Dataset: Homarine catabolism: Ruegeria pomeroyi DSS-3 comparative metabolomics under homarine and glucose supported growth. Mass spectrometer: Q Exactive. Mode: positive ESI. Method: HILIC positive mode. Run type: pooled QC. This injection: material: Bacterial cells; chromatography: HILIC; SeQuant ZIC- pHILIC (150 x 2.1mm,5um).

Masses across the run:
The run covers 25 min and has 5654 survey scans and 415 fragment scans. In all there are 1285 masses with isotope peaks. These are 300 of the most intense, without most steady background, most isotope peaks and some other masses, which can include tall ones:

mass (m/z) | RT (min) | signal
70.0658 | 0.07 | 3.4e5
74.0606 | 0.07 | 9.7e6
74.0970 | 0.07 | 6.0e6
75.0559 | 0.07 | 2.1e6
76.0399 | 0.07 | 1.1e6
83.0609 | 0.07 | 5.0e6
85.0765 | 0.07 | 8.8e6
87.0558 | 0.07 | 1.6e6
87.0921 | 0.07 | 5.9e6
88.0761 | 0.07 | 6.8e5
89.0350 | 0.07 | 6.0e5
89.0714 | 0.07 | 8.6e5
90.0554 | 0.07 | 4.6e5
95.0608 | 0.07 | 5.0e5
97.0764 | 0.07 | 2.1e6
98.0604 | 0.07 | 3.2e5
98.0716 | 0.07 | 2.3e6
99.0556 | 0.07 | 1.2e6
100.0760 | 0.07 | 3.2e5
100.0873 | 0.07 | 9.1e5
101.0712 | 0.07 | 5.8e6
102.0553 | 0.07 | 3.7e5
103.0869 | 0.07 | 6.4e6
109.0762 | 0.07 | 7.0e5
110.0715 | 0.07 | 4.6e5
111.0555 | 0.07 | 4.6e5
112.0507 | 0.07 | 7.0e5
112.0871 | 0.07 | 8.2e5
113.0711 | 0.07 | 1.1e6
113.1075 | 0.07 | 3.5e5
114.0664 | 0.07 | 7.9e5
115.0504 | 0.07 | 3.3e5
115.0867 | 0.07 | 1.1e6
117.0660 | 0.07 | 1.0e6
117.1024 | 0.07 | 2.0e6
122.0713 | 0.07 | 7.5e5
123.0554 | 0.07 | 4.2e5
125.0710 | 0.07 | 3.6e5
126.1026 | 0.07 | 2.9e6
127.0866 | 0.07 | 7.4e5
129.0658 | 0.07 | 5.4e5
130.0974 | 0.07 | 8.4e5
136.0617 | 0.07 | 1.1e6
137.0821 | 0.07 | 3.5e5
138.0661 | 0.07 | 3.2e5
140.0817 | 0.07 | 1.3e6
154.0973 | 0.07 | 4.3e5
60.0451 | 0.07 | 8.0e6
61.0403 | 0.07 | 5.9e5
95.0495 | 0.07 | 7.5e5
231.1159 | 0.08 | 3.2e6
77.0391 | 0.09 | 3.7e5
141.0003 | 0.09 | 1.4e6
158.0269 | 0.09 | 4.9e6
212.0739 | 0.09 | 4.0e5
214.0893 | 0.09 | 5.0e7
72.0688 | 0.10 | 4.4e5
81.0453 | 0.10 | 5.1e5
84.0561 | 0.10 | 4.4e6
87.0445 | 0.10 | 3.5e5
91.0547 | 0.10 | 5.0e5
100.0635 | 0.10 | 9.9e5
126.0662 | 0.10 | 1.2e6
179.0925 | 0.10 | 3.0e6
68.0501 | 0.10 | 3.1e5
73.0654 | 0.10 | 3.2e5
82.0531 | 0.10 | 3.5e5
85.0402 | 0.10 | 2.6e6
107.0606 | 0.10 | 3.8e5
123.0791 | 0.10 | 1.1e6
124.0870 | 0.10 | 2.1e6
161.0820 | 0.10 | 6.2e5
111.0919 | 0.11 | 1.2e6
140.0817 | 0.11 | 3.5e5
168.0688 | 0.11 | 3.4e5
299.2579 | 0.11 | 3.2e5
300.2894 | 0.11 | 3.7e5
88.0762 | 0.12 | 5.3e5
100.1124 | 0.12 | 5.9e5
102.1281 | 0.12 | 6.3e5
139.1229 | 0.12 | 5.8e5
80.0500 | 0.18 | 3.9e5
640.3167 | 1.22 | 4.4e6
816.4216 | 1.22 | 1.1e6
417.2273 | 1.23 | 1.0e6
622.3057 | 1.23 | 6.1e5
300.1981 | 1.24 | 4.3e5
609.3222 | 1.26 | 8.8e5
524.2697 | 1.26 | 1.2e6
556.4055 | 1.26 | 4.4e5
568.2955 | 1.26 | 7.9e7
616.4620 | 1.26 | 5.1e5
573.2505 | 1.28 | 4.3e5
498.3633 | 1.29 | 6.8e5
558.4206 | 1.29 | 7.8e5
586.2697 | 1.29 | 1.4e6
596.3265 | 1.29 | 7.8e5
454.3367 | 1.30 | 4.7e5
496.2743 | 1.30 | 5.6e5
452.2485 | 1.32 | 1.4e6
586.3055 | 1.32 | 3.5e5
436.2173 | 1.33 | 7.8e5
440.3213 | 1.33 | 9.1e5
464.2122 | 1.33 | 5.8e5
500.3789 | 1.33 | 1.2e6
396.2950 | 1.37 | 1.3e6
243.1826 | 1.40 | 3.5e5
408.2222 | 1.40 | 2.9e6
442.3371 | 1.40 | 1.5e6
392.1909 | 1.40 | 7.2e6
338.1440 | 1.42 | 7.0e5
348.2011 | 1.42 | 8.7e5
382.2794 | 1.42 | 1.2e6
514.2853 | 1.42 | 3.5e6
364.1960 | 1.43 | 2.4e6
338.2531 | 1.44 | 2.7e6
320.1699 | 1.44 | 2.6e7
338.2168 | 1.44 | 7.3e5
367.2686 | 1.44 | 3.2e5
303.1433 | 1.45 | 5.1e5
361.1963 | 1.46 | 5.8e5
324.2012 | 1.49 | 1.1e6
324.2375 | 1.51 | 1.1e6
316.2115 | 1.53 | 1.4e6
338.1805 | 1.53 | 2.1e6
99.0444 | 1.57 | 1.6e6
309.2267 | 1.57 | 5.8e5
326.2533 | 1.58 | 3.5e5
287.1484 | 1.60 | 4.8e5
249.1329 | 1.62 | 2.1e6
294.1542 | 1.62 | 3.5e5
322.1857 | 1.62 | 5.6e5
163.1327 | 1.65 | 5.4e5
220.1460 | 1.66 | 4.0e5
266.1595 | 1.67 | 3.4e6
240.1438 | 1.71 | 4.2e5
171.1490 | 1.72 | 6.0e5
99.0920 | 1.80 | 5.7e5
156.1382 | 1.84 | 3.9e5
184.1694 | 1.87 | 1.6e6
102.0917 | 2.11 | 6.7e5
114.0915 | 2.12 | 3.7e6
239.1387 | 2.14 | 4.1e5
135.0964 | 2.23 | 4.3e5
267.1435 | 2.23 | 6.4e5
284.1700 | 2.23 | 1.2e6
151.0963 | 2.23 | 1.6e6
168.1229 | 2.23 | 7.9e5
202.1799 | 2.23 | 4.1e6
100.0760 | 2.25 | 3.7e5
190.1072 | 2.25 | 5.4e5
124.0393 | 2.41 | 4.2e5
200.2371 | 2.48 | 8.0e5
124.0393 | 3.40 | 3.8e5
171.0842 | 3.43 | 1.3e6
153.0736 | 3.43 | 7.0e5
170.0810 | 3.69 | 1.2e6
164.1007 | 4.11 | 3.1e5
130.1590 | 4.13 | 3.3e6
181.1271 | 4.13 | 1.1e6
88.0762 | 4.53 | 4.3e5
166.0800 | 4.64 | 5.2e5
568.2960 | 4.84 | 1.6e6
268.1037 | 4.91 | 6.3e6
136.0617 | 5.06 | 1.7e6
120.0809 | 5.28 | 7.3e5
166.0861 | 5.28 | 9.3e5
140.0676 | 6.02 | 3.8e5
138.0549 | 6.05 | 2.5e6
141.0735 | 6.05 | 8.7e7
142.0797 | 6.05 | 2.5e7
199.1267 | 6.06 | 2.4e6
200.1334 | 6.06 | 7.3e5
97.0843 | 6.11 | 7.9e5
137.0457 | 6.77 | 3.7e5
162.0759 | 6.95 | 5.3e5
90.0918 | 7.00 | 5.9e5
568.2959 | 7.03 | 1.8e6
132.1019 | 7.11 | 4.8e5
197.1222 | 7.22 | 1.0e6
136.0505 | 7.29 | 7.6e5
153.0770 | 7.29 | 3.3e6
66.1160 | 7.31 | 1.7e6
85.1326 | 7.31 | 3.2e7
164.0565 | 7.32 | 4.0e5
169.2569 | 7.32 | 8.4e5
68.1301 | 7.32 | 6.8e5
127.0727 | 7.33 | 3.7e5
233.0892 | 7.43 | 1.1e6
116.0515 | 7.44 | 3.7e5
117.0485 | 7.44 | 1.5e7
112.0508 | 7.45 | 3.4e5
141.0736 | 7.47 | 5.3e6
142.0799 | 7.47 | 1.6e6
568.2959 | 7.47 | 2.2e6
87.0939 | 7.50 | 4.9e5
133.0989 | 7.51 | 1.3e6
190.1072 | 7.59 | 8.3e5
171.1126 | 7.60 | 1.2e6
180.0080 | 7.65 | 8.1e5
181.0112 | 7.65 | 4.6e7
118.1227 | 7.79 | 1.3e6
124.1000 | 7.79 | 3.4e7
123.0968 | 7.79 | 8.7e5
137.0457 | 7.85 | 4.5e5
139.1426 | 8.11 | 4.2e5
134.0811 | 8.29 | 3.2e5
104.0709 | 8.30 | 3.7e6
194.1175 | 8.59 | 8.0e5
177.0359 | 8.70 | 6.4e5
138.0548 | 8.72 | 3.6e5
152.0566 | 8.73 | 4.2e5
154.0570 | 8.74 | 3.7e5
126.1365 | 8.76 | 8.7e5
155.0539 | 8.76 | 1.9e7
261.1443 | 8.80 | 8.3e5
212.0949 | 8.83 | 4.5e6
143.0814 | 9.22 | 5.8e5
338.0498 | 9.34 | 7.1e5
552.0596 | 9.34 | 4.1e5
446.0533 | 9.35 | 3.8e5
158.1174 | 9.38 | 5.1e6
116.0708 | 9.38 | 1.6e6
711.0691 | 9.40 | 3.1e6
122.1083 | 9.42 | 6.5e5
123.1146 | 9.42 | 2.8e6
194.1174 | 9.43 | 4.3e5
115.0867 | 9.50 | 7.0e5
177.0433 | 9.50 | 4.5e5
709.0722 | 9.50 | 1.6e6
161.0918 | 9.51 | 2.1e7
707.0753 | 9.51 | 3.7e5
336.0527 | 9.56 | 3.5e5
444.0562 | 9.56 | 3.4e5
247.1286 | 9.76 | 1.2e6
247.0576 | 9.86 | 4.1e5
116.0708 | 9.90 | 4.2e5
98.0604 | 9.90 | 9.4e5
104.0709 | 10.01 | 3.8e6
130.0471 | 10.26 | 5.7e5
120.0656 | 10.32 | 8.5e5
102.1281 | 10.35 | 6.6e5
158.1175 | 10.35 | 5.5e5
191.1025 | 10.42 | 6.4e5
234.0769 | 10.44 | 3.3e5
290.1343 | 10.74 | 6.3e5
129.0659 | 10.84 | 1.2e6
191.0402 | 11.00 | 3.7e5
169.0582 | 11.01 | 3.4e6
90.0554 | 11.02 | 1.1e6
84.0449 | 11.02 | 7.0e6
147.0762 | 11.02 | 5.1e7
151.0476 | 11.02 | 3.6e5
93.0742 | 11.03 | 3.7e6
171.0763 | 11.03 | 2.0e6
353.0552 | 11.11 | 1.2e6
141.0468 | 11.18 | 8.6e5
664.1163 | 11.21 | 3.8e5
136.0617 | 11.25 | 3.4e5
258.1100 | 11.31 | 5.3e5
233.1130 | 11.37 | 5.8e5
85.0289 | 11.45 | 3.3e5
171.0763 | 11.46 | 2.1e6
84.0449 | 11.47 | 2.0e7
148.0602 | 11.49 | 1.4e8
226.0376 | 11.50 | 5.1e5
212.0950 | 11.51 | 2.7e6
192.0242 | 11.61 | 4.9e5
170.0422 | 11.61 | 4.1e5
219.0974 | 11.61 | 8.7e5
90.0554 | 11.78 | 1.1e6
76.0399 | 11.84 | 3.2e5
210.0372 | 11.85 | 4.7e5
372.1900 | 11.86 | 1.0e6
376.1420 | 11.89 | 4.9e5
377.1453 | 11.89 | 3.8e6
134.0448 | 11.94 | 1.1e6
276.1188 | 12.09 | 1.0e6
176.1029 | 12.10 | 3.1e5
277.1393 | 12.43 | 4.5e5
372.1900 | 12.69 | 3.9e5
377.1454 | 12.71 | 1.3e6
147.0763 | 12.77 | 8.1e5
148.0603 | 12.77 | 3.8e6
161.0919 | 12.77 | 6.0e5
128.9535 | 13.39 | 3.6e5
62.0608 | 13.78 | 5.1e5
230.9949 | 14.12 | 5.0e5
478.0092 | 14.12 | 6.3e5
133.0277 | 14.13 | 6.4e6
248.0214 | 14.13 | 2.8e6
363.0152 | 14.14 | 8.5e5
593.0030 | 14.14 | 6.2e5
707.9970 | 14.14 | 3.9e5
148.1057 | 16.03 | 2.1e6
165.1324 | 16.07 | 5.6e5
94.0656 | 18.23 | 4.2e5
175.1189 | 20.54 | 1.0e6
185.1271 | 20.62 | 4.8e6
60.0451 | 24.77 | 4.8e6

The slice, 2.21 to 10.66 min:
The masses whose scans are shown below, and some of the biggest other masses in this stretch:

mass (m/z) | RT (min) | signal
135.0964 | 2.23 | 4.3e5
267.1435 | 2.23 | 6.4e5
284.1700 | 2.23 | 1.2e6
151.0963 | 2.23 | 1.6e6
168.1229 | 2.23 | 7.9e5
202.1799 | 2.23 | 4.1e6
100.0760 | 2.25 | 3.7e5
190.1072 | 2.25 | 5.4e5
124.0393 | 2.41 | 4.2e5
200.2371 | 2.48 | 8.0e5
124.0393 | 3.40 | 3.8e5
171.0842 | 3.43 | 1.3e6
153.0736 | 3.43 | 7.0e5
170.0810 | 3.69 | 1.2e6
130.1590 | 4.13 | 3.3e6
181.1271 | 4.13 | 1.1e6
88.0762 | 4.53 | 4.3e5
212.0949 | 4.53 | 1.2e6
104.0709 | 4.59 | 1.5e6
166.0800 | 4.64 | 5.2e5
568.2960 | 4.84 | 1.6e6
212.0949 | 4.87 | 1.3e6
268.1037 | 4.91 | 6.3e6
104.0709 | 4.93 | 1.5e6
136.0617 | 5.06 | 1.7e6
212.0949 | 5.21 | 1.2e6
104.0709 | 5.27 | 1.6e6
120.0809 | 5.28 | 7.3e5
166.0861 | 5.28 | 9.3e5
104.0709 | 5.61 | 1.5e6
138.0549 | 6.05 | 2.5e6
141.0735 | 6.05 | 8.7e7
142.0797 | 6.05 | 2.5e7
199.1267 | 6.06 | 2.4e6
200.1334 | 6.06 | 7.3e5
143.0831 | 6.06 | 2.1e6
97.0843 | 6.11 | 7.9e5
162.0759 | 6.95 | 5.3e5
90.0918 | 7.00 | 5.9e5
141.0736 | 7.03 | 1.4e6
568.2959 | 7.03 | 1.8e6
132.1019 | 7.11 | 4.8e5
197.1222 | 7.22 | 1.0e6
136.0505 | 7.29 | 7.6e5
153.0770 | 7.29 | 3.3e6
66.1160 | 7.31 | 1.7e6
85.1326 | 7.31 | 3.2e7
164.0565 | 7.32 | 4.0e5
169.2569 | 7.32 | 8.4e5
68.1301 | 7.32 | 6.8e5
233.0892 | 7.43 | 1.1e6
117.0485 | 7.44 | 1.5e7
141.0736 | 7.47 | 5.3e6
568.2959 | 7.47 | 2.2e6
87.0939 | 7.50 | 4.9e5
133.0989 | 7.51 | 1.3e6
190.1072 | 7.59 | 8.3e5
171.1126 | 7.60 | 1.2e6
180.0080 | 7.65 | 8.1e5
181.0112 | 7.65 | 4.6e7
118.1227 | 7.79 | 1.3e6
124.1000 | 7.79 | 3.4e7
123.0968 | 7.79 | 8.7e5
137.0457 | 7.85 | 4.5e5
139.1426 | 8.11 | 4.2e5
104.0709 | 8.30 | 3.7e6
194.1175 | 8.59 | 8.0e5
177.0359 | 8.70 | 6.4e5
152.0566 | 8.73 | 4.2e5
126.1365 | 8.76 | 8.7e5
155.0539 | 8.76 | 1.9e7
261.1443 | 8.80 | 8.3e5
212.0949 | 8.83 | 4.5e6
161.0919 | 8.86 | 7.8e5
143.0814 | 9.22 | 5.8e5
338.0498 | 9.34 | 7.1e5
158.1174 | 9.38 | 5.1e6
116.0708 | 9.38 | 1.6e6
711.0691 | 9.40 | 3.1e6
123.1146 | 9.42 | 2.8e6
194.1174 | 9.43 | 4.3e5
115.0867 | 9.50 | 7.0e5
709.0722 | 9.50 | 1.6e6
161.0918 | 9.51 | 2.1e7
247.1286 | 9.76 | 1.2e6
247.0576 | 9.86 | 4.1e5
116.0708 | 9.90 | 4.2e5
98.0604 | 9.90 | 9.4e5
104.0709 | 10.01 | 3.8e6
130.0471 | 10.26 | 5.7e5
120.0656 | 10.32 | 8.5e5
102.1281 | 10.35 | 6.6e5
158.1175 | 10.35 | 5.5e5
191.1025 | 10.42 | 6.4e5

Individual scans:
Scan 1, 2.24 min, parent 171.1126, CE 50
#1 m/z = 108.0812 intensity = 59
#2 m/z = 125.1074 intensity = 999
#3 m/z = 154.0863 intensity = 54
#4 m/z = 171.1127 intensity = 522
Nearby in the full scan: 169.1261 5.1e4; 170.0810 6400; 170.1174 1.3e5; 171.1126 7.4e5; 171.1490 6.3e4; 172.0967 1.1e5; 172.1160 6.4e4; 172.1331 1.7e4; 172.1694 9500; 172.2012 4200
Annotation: Ion C8H15N2O2+, likely [M+H]+ of C8H14N2O2; structure open. Likely class: Carboxylic acids and derivatives.
Chance of each structure for C8H14N2O2 [M+H]+:
- CC1=NCCCCC(C(=O)O)N1 (0.05)
- 2-amino-4-(3,4-dihydro-2H-pyrrol-5-yl)butanoic acid, NC(CCC1=NCCC1)C(=O)O (0.05)
- other (0.90)
Peaks:
- 108.0812 = C7H10N+ (loss of CH5NO2)
- 125.1074 = C7H13N2+ (loss of CH2O2)
- 154.0863 = C8H12NO2+ (loss of NH3)
- 171.1127 = C8H15N2O2+ (precursor)

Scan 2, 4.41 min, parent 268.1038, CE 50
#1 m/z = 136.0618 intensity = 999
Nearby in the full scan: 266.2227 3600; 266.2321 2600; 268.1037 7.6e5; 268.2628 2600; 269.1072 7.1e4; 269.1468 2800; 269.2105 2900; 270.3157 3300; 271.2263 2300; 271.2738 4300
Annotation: Ion formula C10H14N5O4+; adduct and structure open.
Chance of each structure for C10H13N5O4 [M+H]+:
- 2-(hydroxymethyl)-5-(2-imino-1H-purin-9-yl)oxolane-3,4-diol, N=c1nc2c(c[nH]1)ncn2C1OC(CO)C(O)C1O (0.23)
- Adenosine, Nc1ncnc2c1ncn2C1OC(CO)C(O)C1O (0.08)
- 2-(6-aminopurin-9-yl)oxane-3,4,5-triol, Nc1ncnc2c1ncn2C1OCC(O)C(O)C1O (0.04)
- Nc1nncc2c1ncn2C1OC(CO)C(O)C1O (0.04)
- other (0.61)
Peaks:
- 136.0618 = C5H6N5+

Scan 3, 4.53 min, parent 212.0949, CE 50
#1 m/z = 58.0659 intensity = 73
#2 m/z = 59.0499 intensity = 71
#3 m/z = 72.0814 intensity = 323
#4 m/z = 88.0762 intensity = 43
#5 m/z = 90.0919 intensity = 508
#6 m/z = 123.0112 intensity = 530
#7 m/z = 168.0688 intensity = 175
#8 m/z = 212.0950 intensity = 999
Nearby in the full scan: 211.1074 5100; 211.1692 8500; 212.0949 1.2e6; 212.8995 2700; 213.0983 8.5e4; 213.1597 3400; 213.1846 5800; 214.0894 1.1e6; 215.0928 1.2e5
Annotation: Ion formula C7H18NO4S+; adduct and structure open.
Peaks:
- 58.0659 = C3H8N+
- 59.0499 = C3H7O+
- 72.0814 = C4H10N+
- 88.0762 = C4H10NO+
- 90.0919 = C4H12NO+
- 123.0112 = C3H7O3S+ (loss of C4H11NO)
- 168.0688 = C5H14NO3S+ (loss of C2H4O)
- 212.0950 = C7H18NO4S+ (precursor)

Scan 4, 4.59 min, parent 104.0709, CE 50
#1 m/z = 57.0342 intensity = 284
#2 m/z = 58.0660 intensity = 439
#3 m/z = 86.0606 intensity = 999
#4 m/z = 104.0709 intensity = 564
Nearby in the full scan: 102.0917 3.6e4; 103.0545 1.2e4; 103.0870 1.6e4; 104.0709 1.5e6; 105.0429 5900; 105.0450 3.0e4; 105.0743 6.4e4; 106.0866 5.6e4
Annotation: [M+H]+ of C4H9NO2; best candidate, uncertain: 3-aminoisobutanoic acid, CC(CN)C(=O)O.
Chance of each structure for C4H9NO2 [M+H]+:
- 3-aminoisobutanoic acid, CC(CN)C(=O)O (0.62)
- other (0.38)
Peaks:
- 57.0342 = C3H5O+ (loss of CH5NO)
- 58.0660 = C3H8N+ (loss of CH2O2)
- 86.0606 = C4H8NO+ (loss of H2O)
- 104.0709 = C4H10NO2+ (precursor)

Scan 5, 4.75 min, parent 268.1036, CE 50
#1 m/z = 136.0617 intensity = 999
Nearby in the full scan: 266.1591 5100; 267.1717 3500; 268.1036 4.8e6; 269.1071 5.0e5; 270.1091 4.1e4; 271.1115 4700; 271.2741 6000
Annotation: [M+H]+ of C10H13N5O4, probably Adenosine, Nc1ncnc2c1ncn2C1OC(CO)C(O)C1O.
Chance of each structure for C10H13N5O4 [M+H]+:
- Adenosine, Nc1ncnc2c1ncn2C1OC(CO)C(O)C1O (0.78)
- other (0.22)
Peaks:
- 136.0617 = C5H6N5+ protonated adenine

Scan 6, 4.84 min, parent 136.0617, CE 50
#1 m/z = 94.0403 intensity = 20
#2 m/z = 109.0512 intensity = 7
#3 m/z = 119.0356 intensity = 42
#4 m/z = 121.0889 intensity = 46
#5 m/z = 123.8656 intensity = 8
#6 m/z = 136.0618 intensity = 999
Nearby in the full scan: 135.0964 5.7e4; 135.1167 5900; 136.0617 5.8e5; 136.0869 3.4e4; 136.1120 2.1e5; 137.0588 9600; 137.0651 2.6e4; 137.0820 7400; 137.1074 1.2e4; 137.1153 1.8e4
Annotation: Ion formula C5H6N5+; adduct and structure open. Likely class: Imidazopyrimidines.
Peaks:
- 94.0403 = C4H4N3+ (loss of CH2N2)
- 109.0512 = C4H5N4+ (loss of HCN)
- 119.0356 = C5H3N4+ (loss of NH3)
- 136.0618 = C5H6N5+ (precursor)

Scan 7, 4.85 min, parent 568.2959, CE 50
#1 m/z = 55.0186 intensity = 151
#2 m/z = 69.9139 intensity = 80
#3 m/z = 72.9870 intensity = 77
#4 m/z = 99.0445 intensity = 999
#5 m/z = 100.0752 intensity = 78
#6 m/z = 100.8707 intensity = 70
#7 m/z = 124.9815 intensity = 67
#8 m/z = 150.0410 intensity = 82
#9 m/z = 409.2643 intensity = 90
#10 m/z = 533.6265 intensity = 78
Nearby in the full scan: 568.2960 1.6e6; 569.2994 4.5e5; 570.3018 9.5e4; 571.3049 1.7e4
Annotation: Best ion formula, uncertain: C25H46NO13+.
Peaks:
- 55.0186 = C3H3O+
- 99.0445 = C5H7O2+
- 100.0752 = C5H10NO+
- 150.0410 = C4H8NO5+

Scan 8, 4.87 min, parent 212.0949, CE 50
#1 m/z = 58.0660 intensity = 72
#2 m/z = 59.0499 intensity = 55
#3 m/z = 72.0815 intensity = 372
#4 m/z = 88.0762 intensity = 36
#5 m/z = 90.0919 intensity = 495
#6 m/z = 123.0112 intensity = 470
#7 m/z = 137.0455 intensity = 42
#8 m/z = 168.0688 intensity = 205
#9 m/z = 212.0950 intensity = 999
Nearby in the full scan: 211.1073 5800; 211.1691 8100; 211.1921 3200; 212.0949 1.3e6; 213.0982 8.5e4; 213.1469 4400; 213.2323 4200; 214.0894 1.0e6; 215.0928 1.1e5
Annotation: Ion formula C7H18NO4S+; adduct and structure open.
Peaks:
- 58.0660 = C3H8N+
- 59.0499 = C3H7O+
- 72.0815 = C4H10N+
- 88.0762 = C4H10NO+
- 90.0919 = C4H12NO+
- 123.0112 = C3H7O3S+ (loss of C4H11NO)
- 168.0688 = C5H14NO3S+ (loss of C2H4O)
- 212.0950 = C7H18NO4S+ (precursor)

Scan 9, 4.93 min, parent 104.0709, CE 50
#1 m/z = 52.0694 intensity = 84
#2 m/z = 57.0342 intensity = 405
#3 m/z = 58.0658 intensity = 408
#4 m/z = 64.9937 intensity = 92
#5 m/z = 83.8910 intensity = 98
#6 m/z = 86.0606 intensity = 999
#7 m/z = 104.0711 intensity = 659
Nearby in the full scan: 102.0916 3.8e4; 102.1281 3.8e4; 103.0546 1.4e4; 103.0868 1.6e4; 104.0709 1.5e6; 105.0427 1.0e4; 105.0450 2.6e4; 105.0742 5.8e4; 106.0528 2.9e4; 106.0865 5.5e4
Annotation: [M+H]+ of C4H9NO2; best candidate, uncertain: 3-aminoisobutanoic acid, CC(CN)C(=O)O.
Chance of each structure for C4H9NO2 [M+H]+:
- 3-aminoisobutanoic acid, CC(CN)C(=O)O (0.61)
- other (0.39)
Peaks:
- 57.0342 = C3H5O+ (loss of CH5NO)
- 58.0658 = C3H8N+ (loss of CH2O2)
- 86.0606 = C4H8NO+ (loss of H2O)
- 104.0711 = C4H10NO2+ (precursor)

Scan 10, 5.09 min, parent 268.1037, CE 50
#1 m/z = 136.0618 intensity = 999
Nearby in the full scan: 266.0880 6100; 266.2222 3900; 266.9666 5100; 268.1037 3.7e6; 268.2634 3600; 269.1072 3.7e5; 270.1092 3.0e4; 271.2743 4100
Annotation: [M+H]+ of C10H13N5O4, probably Adenosine, Nc1ncnc2c1ncn2C1OC(CO)C(O)C1O.
Chance of each structure for C10H13N5O4 [M+H]+:
- Adenosine, Nc1ncnc2c1ncn2C1OC(CO)C(O)C1O (0.78)
- other (0.22)
Peaks:
- 136.0618 = C5H6N5+ protonated adenine

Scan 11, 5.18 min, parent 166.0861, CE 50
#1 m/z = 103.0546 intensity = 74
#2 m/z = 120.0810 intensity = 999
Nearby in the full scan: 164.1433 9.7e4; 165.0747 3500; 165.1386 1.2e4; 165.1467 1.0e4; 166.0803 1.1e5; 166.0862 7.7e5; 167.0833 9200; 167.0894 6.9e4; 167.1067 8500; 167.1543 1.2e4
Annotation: [M+H]+ of Phenylalanine (C9H11NO2); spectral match. NC(Cc1ccccc1)C(=O)O.
Peaks:
- 103.0546 = C8H7+ (loss of CH5NO2)
- 120.0810 = C8H10N+ (loss of CH2O2)

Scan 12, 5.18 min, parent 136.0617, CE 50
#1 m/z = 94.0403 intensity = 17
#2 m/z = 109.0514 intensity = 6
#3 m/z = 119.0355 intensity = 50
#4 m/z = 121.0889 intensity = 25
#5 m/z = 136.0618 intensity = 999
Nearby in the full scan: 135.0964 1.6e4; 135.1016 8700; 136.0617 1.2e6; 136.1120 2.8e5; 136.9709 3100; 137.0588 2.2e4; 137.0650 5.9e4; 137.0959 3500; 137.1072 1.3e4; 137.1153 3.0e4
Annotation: Ion formula C5H6N5+; adduct and structure open.
Peaks:
- 94.0403 = C4H4N3+ (loss of CH2N2)
- 109.0514 = C4H5N4+ (loss of HCN)
- 119.0355 = C5H3N4+ (loss of NH3)
- 136.0618 = C5H6N5+ (precursor)

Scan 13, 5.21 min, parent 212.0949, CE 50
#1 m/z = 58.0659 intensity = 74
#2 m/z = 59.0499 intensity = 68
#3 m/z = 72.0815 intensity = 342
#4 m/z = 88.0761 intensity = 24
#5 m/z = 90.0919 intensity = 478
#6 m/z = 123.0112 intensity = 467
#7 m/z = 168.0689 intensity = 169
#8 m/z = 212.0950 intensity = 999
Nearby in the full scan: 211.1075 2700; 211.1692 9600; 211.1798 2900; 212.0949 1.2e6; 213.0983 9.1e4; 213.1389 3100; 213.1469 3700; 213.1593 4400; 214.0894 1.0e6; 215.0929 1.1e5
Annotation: Ion formula C7H18NO4S+; adduct and structure open.
Peaks:
- 58.0659 = C3H8N+
- 59.0499 = C3H7O+
- 72.0815 = C4H10N+
- 88.0761 = C4H10NO+
- 90.0919 = C4H12NO+
- 123.0112 = C3H7O3S+ (loss of C4H11NO)
- 168.0689 = C5H14NO3S+ (loss of C2H4O)
- 212.0950 = C7H18NO4S+ (precursor)

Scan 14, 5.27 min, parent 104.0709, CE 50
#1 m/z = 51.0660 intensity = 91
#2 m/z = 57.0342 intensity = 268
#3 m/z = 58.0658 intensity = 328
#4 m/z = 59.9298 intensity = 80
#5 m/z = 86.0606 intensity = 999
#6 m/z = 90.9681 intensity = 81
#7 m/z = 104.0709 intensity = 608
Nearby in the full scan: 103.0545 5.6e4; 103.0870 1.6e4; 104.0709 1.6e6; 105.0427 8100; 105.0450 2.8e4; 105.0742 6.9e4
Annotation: [M+H]+ of C4H9NO2; best candidate, uncertain: 3-aminoisobutanoic acid, CC(CN)C(=O)O.
Chance of each structure for C4H9NO2 [M+H]+:
- 3-aminoisobutanoic acid, CC(CN)C(=O)O (0.61)
- other (0.39)
Peaks:
- 57.0342 = C3H5O+ (loss of CH5NO)
- 58.0658 = C3H8N+ (loss of CH2O2)
- 86.0606 = C4H8NO+ (loss of H2O)
- 104.0709 = C4H10NO2+ (precursor)

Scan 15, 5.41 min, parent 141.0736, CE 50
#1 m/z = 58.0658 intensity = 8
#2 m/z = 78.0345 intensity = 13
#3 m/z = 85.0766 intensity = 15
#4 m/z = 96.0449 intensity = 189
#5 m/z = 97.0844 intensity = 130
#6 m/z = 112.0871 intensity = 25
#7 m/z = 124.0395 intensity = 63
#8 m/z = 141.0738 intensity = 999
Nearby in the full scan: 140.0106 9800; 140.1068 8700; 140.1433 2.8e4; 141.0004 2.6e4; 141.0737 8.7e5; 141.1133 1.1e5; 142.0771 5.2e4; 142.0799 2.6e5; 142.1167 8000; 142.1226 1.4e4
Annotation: Neutral losses: CO2 to 97.0844. No confident formula. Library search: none.

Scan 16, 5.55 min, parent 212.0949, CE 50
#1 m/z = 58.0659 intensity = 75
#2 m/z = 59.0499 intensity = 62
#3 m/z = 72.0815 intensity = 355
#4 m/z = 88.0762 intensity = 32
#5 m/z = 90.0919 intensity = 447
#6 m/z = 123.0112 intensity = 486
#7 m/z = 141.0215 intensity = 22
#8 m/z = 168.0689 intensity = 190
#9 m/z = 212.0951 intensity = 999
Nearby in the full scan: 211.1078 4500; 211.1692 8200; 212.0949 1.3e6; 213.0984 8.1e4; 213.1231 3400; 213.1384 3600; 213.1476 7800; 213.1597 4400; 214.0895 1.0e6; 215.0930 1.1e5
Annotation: Ion formula C7H18NO4S+; adduct and structure open.
Peaks:
- 58.0659 = C3H8N+
- 59.0499 = C3H7O+
- 72.0815 = C4H10N+
- 88.0762 = C4H10NO+
- 90.0919 = C4H12NO+
- 123.0112 = C3H7O3S+ (loss of C4H11NO)
- 141.0215 = C3H9O4S+ (loss of C4H9N)
- 168.0689 = C5H14NO3S+ (loss of C2H4O)
- 212.0951 = C7H18NO4S+ (precursor)

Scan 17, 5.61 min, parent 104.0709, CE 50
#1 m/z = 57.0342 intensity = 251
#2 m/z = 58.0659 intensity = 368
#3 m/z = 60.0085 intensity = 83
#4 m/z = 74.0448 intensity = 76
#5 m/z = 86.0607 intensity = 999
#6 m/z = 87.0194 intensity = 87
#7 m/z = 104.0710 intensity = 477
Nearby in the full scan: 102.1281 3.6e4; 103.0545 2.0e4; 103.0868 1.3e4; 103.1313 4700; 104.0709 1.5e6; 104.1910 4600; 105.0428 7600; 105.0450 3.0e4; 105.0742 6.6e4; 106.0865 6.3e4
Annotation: [M+H]+ of C4H9NO2; best candidate, uncertain: 3-aminoisobutanoic acid, CC(CN)C(=O)O.
Chance of each structure for C4H9NO2 [M+H]+:
- 3-aminoisobutanoic acid, CC(CN)C(=O)O (0.61)
- other (0.39)
Peaks:
- 57.0342 = C3H5O+ (loss of CH5NO)
- 58.0659 = C3H8N+ (loss of CH2O2)
- 60.0085 = CH2NO2+ (loss of C3H8)
- 86.0607 = C4H8NO+ (loss of H2O)
- 104.0710 = C4H10NO2+ (precursor)

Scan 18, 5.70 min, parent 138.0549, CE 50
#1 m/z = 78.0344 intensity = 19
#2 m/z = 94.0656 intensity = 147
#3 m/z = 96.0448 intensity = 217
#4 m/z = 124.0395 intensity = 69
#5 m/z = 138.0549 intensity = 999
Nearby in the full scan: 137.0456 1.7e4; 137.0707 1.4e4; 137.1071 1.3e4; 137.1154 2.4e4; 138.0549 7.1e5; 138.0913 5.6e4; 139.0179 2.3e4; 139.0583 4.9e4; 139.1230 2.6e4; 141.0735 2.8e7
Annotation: Ion formula C7H8NO2+; adduct and structure open. Likely class: Pyridines and derivatives.
Peaks:
- 78.0344 = C5H4N+ (loss of C2H4O2)
- 94.0656 = C6H8N+ (loss of CO2)
- 96.0448 = C5H6NO+ (loss of C2H2O)
- 124.0395 = C6H6NO2+ (loss of CH2)
- 138.0549 = C7H8NO2+ (precursor)

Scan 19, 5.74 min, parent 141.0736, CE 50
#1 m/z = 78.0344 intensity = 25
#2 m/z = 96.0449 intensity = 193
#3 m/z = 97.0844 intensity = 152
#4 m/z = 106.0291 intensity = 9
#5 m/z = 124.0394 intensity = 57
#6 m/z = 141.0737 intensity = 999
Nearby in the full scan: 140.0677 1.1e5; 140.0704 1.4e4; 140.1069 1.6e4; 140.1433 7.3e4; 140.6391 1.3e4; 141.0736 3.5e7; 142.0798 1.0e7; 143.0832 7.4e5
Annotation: Neutral losses: CO2 to 97.0844. No confident formula. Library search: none.

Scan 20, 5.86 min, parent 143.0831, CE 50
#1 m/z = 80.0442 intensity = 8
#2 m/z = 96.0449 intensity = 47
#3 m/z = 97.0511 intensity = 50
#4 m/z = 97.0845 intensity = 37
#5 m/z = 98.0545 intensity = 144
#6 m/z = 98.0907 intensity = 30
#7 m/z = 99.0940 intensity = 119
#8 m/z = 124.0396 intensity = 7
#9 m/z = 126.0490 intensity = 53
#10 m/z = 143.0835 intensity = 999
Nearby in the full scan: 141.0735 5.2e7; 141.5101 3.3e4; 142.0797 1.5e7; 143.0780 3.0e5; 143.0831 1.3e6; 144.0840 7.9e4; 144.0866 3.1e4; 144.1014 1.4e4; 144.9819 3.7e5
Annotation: Neutral losses: CO2 to 99.0940. Low-mass fragments fit 96.0449 C5H6NO+. No confident formula. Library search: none.

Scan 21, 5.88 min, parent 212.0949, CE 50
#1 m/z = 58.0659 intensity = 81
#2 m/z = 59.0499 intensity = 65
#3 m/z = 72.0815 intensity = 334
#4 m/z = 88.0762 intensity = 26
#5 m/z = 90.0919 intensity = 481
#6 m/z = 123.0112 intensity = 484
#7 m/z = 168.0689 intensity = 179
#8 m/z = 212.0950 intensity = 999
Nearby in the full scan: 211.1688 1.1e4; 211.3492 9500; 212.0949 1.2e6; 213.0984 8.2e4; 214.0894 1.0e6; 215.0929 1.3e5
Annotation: Ion formula C7H18NO4S+; adduct and structure open.
Peaks:
- 58.0659 = C3H8N+
- 59.0499 = C3H7O+
- 72.0815 = C4H10N+
- 88.0762 = C4H10NO+
- 90.0919 = C4H12NO+
- 123.0112 = C3H7O3S+ (loss of C4H11NO)
- 168.0689 = C5H14NO3S+ (loss of C2H4O)
- 212.0950 = C7H18NO4S+ (precursor)

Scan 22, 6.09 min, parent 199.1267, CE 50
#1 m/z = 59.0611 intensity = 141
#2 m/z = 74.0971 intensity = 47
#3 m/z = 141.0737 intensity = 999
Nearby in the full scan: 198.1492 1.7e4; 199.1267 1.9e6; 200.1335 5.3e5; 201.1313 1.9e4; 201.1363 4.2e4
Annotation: Candidate ion formulas, none certain: C10H19N2S+, score 0.11. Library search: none.

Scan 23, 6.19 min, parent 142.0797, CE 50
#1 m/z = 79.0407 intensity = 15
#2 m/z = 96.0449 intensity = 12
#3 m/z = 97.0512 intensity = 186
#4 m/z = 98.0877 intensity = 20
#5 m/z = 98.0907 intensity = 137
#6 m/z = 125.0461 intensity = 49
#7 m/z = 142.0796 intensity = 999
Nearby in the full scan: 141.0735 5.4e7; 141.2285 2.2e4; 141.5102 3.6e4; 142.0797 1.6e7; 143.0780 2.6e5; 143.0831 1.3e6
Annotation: Neutral losses: CO2 to 98.0907. No confident formula. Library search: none.

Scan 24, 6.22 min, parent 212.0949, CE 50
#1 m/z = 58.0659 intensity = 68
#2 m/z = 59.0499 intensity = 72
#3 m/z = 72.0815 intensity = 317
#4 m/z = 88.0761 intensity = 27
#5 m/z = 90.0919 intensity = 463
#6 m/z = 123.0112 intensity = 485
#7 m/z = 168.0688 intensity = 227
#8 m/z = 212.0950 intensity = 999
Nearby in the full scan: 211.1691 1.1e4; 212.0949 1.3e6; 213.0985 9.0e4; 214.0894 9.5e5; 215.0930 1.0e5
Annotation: Ion formula C7H18NO4S+; adduct and structure open.
Peaks:
- 58.0659 = C3H8N+
- 59.0499 = C3H7O+
- 72.0815 = C4H10N+
- 88.0761 = C4H10NO+
- 90.0919 = C4H12NO+
- 123.0112 = C3H7O3S+ (loss of C4H11NO)
- 168.0688 = C5H14NO3S+ (loss of C2H4O)
- 212.0950 = C7H18NO4S+ (precursor)

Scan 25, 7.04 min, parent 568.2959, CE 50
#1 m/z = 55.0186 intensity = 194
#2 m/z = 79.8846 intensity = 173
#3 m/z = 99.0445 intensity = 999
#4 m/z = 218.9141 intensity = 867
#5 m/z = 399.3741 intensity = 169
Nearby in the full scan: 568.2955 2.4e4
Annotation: Best ion formula, uncertain: C25H46NO13+. Some main peaks are unassigned, so the spectrum may be mixed.

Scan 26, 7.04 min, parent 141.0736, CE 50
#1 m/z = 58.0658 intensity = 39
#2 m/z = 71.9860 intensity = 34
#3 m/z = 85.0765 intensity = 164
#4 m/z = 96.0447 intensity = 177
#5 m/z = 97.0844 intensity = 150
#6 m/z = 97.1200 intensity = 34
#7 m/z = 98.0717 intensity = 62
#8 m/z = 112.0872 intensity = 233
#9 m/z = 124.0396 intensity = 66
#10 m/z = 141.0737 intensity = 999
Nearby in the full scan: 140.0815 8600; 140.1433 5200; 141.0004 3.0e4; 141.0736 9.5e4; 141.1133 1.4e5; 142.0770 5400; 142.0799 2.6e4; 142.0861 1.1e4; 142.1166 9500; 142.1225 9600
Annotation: Neutral losses: CO2 to 97.0844. No confident formula. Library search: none. The spectrum may be mixed.

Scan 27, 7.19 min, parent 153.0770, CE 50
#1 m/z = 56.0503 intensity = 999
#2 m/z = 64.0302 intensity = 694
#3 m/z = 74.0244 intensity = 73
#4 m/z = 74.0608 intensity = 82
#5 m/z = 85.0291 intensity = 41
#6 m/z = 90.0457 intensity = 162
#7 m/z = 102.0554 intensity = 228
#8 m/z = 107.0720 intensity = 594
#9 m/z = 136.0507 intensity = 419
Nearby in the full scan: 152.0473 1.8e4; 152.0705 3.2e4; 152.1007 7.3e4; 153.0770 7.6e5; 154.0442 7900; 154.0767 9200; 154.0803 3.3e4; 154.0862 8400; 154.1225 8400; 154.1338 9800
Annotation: Neutral losses: NH3 to 136.0507, CH2O2 to 107.0720. Low-mass fragments fit 136.0507 C6H6N3O+, 102.0554 C4H8NO2+, 74.0608 C3H8NO+, 74.0244 C2H4NO2+. No confident formula. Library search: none.

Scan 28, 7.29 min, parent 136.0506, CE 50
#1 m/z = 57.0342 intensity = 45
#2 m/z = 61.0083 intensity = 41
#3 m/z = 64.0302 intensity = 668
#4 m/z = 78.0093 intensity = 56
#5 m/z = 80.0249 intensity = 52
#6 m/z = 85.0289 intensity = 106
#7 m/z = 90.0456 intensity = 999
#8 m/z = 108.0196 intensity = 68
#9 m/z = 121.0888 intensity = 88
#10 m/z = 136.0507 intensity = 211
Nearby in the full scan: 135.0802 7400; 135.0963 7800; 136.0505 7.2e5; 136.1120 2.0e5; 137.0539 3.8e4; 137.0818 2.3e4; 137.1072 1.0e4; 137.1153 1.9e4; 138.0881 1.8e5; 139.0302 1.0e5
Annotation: Neutral losses: CH2O2 to 90.0456. Low-mass fragments fit 108.0196 C4H2N3O+, 85.0289 C4H5O2+, 80.0249 C3H2N3+. No confident formula. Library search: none.

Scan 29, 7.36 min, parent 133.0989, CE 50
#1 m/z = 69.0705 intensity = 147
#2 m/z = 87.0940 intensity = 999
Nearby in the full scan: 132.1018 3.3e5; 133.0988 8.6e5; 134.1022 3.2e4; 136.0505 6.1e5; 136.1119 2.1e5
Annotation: Neutral losses: CH2O2 to 87.0940. Low-mass fragments fit 69.0705 C5H9+. No confident formula. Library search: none.

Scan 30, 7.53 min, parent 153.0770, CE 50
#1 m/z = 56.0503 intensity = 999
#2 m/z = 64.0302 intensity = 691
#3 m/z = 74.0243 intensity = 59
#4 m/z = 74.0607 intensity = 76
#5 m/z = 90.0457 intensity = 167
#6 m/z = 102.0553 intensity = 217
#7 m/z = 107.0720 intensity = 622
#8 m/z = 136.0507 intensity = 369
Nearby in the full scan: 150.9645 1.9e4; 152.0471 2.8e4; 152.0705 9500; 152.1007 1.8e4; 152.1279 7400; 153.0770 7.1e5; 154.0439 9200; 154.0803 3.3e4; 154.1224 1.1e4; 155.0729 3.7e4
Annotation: Neutral losses: NH3 to 136.0507, CH2O2 to 107.0720. Low-mass fragments fit 136.0507 C6H6N3O+, 102.0553 C4H8NO2+, 74.0607 C3H8NO+, 74.0243 C2H4NO2+. No confident formula. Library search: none.

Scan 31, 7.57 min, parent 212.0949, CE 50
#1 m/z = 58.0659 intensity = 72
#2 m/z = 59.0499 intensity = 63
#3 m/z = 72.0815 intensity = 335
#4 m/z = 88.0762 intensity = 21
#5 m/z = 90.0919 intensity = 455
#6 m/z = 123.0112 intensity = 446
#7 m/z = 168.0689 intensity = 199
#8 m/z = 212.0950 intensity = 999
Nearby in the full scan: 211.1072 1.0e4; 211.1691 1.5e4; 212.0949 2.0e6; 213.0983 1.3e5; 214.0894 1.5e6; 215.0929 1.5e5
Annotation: Ion formula C7H18NO4S+; adduct and structure open.
Peaks:
- 58.0659 = C3H8N+
- 59.0499 = C3H7O+
- 72.0815 = C4H10N+
- 88.0762 = C4H10NO+
- 90.0919 = C4H12NO+
- 123.0112 = C3H7O3S+ (loss of C4H11NO)
- 168.0689 = C5H14NO3S+ (loss of C2H4O)
- 212.0950 = C7H18NO4S+ (precursor)

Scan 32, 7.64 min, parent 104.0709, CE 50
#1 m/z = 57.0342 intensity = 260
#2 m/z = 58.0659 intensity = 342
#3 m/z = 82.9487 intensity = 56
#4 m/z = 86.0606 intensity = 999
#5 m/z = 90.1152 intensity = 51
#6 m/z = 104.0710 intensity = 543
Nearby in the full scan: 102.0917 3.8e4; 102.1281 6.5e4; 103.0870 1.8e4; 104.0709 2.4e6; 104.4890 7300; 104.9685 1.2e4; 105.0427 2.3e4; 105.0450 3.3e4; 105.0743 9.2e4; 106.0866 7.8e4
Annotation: [M+H]+ of C4H9NO2; best candidate, uncertain: 3-aminoisobutanoic acid, CC(CN)C(=O)O.
Chance of each structure for C4H9NO2 [M+H]+:
- 3-aminoisobutanoic acid, CC(CN)C(=O)O (0.62)
- other (0.38)
Peaks:
- 57.0342 = C3H5O+ (loss of CH5NO)
- 58.0659 = C3H8N+ (loss of CH2O2)
- 86.0606 = C4H8NO+ (loss of H2O)
- 104.0710 = C4H10NO2+ (precursor)

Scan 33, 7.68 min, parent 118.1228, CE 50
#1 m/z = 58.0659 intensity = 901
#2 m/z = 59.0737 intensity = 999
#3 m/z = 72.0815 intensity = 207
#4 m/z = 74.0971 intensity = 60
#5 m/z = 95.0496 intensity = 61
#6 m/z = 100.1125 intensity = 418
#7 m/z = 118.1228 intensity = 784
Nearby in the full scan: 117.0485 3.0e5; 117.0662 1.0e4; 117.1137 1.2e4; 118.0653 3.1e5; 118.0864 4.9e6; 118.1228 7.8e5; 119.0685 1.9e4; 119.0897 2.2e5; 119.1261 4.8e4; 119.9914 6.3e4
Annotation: [M+H]+ of C6H15NO, probably N,N-Diethylethanolamine, CCN(CC)CCO. Likely class: Organonitrogen compounds. The spectrum may be mixed.
Chance of each structure for C6H15NO [M+H]+:
- N,N-Diethylethanolamine, CCN(CC)CCO (0.85)
- other (0.15)
Peaks:
- 58.0659 = C3H8N+ (loss of C3H8O)
- 72.0815 = C4H10N+ (loss of C2H6O)
- 74.0971 = C4H12N+ (loss of C2H4O)
- 100.1125 = C6H14N+ (loss of H2O)
- 118.1228 = C6H16NO+ (precursor)

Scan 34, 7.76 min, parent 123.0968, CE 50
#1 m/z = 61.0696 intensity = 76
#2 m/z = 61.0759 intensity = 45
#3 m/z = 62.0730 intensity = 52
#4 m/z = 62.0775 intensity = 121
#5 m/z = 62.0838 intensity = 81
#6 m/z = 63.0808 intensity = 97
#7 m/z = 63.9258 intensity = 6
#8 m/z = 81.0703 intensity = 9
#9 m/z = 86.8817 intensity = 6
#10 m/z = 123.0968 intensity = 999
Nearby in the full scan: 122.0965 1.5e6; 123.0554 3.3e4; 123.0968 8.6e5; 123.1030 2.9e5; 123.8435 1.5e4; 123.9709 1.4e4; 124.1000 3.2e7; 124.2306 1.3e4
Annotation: Low-mass fragments fit 61.0759 C2H9N2+. No confident formula. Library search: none.

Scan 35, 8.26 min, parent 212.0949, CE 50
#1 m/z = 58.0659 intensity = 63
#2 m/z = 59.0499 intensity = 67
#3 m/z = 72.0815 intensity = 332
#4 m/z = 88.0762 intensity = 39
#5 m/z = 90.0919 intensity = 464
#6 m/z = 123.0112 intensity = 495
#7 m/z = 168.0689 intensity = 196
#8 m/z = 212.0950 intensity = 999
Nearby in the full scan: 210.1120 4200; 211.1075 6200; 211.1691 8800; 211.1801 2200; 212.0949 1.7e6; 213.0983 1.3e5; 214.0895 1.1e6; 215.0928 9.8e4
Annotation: Ion formula C7H18NO4S+; adduct and structure open. Likely class: Organic sulfonic acids and derivatives.
Peaks:
- 58.0659 = C3H8N+
- 59.0499 = C3H7O+
- 72.0815 = C4H10N+
- 88.0762 = C4H10NO+
- 90.0919 = C4H12NO+
- 123.0112 = C3H7O3S+ (loss of C4H11NO)
- 168.0689 = C5H14NO3S+ (loss of C2H4O)
- 212.0950 = C7H18NO4S+ (precursor)

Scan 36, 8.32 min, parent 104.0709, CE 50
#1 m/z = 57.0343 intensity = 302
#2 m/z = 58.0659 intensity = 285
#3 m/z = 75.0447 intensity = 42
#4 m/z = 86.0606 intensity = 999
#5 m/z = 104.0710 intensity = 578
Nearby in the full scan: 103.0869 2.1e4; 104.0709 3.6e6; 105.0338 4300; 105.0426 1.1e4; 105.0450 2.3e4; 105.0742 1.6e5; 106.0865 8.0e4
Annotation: [M+H]+ of C4H9NO2; best candidate, uncertain: 3-aminoisobutanoic acid, CC(CN)C(=O)O.
Chance of each structure for C4H9NO2 [M+H]+:
- 3-aminoisobutanoic acid, CC(CN)C(=O)O (0.62)
- other (0.38)
Peaks:
- 57.0343 = C3H5O+ (loss of CH5NO)
- 58.0659 = C3H8N+ (loss of CH2O2)
- 75.0447 = C3H7O2+ (loss of CH3N)
- 86.0606 = C4H8NO+ (loss of H2O)
- 104.0710 = C4H10NO2+ (precursor)

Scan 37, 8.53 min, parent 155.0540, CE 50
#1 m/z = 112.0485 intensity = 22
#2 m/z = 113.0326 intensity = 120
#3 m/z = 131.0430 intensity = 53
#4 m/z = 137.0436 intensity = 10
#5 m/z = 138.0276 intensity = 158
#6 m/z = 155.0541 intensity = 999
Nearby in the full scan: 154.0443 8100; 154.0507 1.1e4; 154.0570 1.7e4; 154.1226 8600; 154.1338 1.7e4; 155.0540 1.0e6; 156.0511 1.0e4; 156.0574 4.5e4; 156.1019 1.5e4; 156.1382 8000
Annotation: Ion C3H8N4NaO2+, likely [M+Na]+ of C3H8N4O2; structure open.
Peaks:
- 113.0326 = C2H6N2NaO2+ (loss of CH2N2)
- 138.0276 = C3H5N3NaO2+ (loss of NH3)
- 155.0541 = C3H8N4NaO2+ (precursor)

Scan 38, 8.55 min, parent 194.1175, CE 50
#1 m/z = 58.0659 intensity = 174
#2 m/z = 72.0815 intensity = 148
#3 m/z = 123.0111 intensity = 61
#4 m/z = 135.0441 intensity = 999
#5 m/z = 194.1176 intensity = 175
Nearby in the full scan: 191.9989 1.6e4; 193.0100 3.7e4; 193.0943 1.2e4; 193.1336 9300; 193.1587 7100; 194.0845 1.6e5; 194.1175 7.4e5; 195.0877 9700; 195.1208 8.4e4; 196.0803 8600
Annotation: [M]+ of C11H16NO2; best candidate, uncertain: (4-carboxyphenyl)methyl-trimethylazanium, C[N+](C)(C)Cc1ccc(C(=O)O)cc1.
Chance of each structure for C11H16NO2 [M]+:
- (4-carboxyphenyl)methyl-trimethylazanium, C[N+](C)(C)Cc1ccc(C(=O)O)cc1 (0.56)
- (3-carboxyphenyl)methyl-trimethylazanium, C[N+](C)(C)Cc1cccc(C(=O)O)c1 (0.06)
- other (0.38)
Peaks:
- 58.0659 = C3H8N+
- 72.0815 = C4H10N+
- 135.0441 = C8H7O2+ (loss of C3H9N)
- 194.1176 = C11H16NO2+ (precursor)

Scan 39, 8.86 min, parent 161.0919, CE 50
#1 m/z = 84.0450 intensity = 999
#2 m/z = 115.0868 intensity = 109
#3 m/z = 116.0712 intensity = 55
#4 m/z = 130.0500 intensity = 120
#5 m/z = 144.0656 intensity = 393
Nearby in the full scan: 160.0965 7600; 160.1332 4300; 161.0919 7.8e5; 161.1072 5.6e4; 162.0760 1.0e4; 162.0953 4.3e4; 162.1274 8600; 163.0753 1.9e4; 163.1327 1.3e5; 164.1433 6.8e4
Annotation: [M+H]+ of C6H12N2O3; best candidate, uncertain: N5-methylglutamine, CNC(=O)CCC(N)C(=O)O. Likely class: Carboxylic acids and derivatives.
Chance of each structure for C6H12N2O3 [M+H]+:
- N5-methylglutamine, CNC(=O)CCC(N)C(=O)O (0.68)
- other (0.32)
Peaks:
- 84.0450 = C4H6NO+ (loss of C2H7NO2)
- 115.0868 = C5H11N2O+ (loss of CH2O2)
- 116.0712 = C5H10NO2+ (loss of CH3NO)
- 130.0500 = C5H8NO3+ (loss of CH5N)
- 144.0656 = C6H10NO3+ (loss of NH3)

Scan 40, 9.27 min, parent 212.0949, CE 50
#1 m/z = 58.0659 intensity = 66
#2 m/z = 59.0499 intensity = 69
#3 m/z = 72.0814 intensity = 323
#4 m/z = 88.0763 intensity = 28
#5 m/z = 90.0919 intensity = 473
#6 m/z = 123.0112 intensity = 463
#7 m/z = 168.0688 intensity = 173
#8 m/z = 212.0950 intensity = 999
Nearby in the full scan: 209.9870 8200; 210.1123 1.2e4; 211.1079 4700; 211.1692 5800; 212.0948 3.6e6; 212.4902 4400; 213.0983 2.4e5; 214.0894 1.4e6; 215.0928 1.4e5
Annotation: Ion formula C7H18NO4S+; adduct and structure open.
Peaks:
- 58.0659 = C3H8N+
- 59.0499 = C3H7O+
- 72.0814 = C4H10N+
- 88.0763 = C4H10NO+
- 90.0919 = C4H12NO+
- 123.0112 = C3H7O3S+ (loss of C4H11NO)
- 168.0688 = C5H14NO3S+ (loss of C2H4O)
- 212.0950 = C7H18NO4S+ (precursor)

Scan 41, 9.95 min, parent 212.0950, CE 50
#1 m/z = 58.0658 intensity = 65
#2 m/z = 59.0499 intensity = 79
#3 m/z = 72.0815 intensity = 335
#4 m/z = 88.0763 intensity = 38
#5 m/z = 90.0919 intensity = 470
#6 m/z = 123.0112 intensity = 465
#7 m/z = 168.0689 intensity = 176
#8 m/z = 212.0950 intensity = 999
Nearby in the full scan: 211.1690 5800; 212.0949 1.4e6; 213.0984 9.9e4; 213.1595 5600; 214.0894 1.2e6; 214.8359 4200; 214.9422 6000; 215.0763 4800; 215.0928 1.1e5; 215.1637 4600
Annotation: Ion formula C7H18NO4S+; adduct and structure open. Likely class: Organic sulfonic acids and derivatives.
Peaks:
- 58.0658 = C3H8N+
- 59.0499 = C3H7O+
- 72.0815 = C4H10N+
- 88.0763 = C4H10NO+
- 90.0919 = C4H12NO+
- 123.0112 = C3H7O3S+ (loss of C4H11NO)
- 168.0689 = C5H14NO3S+ (loss of C2H4O)
- 212.0950 = C7H18NO4S+ (precursor)

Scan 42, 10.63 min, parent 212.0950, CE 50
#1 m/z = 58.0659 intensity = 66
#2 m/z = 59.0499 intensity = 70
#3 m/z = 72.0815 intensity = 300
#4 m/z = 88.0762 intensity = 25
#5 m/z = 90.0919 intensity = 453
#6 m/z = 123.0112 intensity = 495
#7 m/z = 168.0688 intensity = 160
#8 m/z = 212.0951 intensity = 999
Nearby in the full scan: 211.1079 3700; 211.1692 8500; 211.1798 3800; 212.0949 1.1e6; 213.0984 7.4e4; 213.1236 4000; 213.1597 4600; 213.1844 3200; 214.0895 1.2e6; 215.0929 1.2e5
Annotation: Ion formula C7H18NO4S+; adduct and structure open. Likely class: Organic sulfonic acids and derivatives.
Peaks:
- 58.0659 = C3H8N+
- 59.0499 = C3H7O+
- 72.0815 = C4H10N+
- 88.0762 = C4H10NO+
- 90.0919 = C4H12NO+
- 123.0112 = C3H7O3S+ (loss of C4H11NO)
- 168.0688 = C5H14NO3S+ (loss of C2H4O)
- 212.0951 = C7H18NO4S+ (precursor)

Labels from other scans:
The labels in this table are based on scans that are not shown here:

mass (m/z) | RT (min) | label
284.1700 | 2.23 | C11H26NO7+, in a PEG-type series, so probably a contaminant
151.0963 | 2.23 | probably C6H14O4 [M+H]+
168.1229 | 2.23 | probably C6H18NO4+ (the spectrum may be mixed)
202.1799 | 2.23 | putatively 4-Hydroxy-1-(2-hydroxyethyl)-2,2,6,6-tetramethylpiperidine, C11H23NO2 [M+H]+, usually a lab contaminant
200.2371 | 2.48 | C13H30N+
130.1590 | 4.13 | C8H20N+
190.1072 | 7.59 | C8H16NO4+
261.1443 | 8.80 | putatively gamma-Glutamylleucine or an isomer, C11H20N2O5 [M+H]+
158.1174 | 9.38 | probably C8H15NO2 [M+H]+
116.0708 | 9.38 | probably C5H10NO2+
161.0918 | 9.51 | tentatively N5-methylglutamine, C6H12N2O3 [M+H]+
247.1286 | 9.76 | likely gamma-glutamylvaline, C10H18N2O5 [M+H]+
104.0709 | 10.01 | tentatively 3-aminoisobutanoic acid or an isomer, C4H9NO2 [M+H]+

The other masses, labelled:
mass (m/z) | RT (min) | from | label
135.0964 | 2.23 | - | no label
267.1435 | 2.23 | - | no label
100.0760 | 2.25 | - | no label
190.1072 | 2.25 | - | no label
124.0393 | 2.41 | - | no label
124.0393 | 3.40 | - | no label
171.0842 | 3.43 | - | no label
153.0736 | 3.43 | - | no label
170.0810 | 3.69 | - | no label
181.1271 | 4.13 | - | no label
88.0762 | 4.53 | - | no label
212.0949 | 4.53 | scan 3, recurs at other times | C7H18NO4S+ (perhaps background, or a peak's tail)
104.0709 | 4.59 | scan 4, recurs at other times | tentatively 3-aminoisobutanoic acid, C4H9NO2 [M+H]+ (perhaps background, or a peak's tail)
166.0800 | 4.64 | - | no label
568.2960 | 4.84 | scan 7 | tentatively C25H46NO13+
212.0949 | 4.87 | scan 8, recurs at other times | C7H18NO4S+ (perhaps background, or a peak's tail)
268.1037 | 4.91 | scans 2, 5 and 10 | likely Adenosine, C10H13N5O4 [M+H]+
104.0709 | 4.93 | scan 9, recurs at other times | tentatively 3-aminoisobutanoic acid, C4H9NO2 [M+H]+ (perhaps background, or a peak's tail)
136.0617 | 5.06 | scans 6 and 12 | C5H6N5+
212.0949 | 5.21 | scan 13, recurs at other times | C7H18NO4S+ (perhaps background, or a peak's tail)
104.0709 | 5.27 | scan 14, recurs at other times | tentatively 3-aminoisobutanoic acid, C4H9NO2 [M+H]+ (perhaps background, or a peak's tail)
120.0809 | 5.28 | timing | probably an in-source fragment of the molecule that gives 166.0861 (putatively Phenylalanine)
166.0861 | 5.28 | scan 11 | putatively Phenylalanine, C9H11NO2 [M+H]+
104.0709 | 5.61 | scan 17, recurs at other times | tentatively 3-aminoisobutanoic acid, C4H9NO2 [M+H]+ (perhaps background, or a peak's tail)
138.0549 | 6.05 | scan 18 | C7H8NO2+
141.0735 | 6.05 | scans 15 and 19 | no label
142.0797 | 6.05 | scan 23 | no label
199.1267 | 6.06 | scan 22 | no label
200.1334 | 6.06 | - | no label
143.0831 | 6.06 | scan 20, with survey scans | probably an isotope peak of 142.0797
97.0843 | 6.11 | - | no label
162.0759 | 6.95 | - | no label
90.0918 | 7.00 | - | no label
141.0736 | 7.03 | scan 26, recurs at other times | no label (perhaps background, or a peak's tail)
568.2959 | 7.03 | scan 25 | tentatively C25H46NO13+ (the spectrum may be mixed)
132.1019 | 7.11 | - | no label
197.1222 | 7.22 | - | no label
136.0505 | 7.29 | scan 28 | no label
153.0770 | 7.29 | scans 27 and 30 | no label
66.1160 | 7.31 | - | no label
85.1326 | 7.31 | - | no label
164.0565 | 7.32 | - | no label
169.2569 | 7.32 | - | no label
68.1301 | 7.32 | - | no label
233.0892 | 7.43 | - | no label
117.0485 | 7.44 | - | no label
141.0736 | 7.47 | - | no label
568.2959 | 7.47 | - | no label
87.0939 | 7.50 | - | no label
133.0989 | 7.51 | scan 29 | no label
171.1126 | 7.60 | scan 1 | probably C8H14N2O2 [M+H]+
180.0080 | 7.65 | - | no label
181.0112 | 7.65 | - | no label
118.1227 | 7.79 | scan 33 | likely N,N-Diethylethanolamine, C6H15NO [M+H]+ (the spectrum may be mixed), usually a lab contaminant
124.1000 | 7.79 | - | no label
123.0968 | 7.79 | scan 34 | no label
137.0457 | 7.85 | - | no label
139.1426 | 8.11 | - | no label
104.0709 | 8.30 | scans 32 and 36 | tentatively 3-aminoisobutanoic acid, C4H9NO2 [M+H]+
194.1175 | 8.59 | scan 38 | tentatively (4-carboxyphenyl)methyl-trimethylazanium, C11H16NO2 [M]+, usually a lab contaminant
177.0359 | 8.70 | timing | probably [M+2Na-H]+ of the molecule that gives 155.0539 (C3H8N4O2)
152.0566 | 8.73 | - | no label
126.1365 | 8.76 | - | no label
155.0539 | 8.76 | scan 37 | probably C3H8N4O2 [M+Na]+
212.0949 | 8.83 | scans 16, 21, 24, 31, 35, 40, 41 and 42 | C7H18NO4S+
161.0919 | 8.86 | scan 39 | tentatively N5-methylglutamine, C6H12N2O3 [M+H]+
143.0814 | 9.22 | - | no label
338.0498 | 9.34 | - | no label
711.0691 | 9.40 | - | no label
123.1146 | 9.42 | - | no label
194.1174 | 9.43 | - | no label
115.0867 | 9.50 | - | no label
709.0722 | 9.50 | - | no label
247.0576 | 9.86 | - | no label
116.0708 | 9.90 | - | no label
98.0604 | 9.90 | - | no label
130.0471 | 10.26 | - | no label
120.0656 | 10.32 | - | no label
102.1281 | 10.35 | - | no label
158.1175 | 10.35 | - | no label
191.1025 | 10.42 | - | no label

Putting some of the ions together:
- At 5.28 min, 2 masses probably come from one molecule, putatively Phenylalanine (C9H11NO2): 166.0861 [M+H]+ and 120.0809 fragment.
- At 8.76 min, 2 masses probably come from one molecule, C3H8N4O2: 155.0539 [M+Na]+ and 177.0359 [M+2Na-H]+.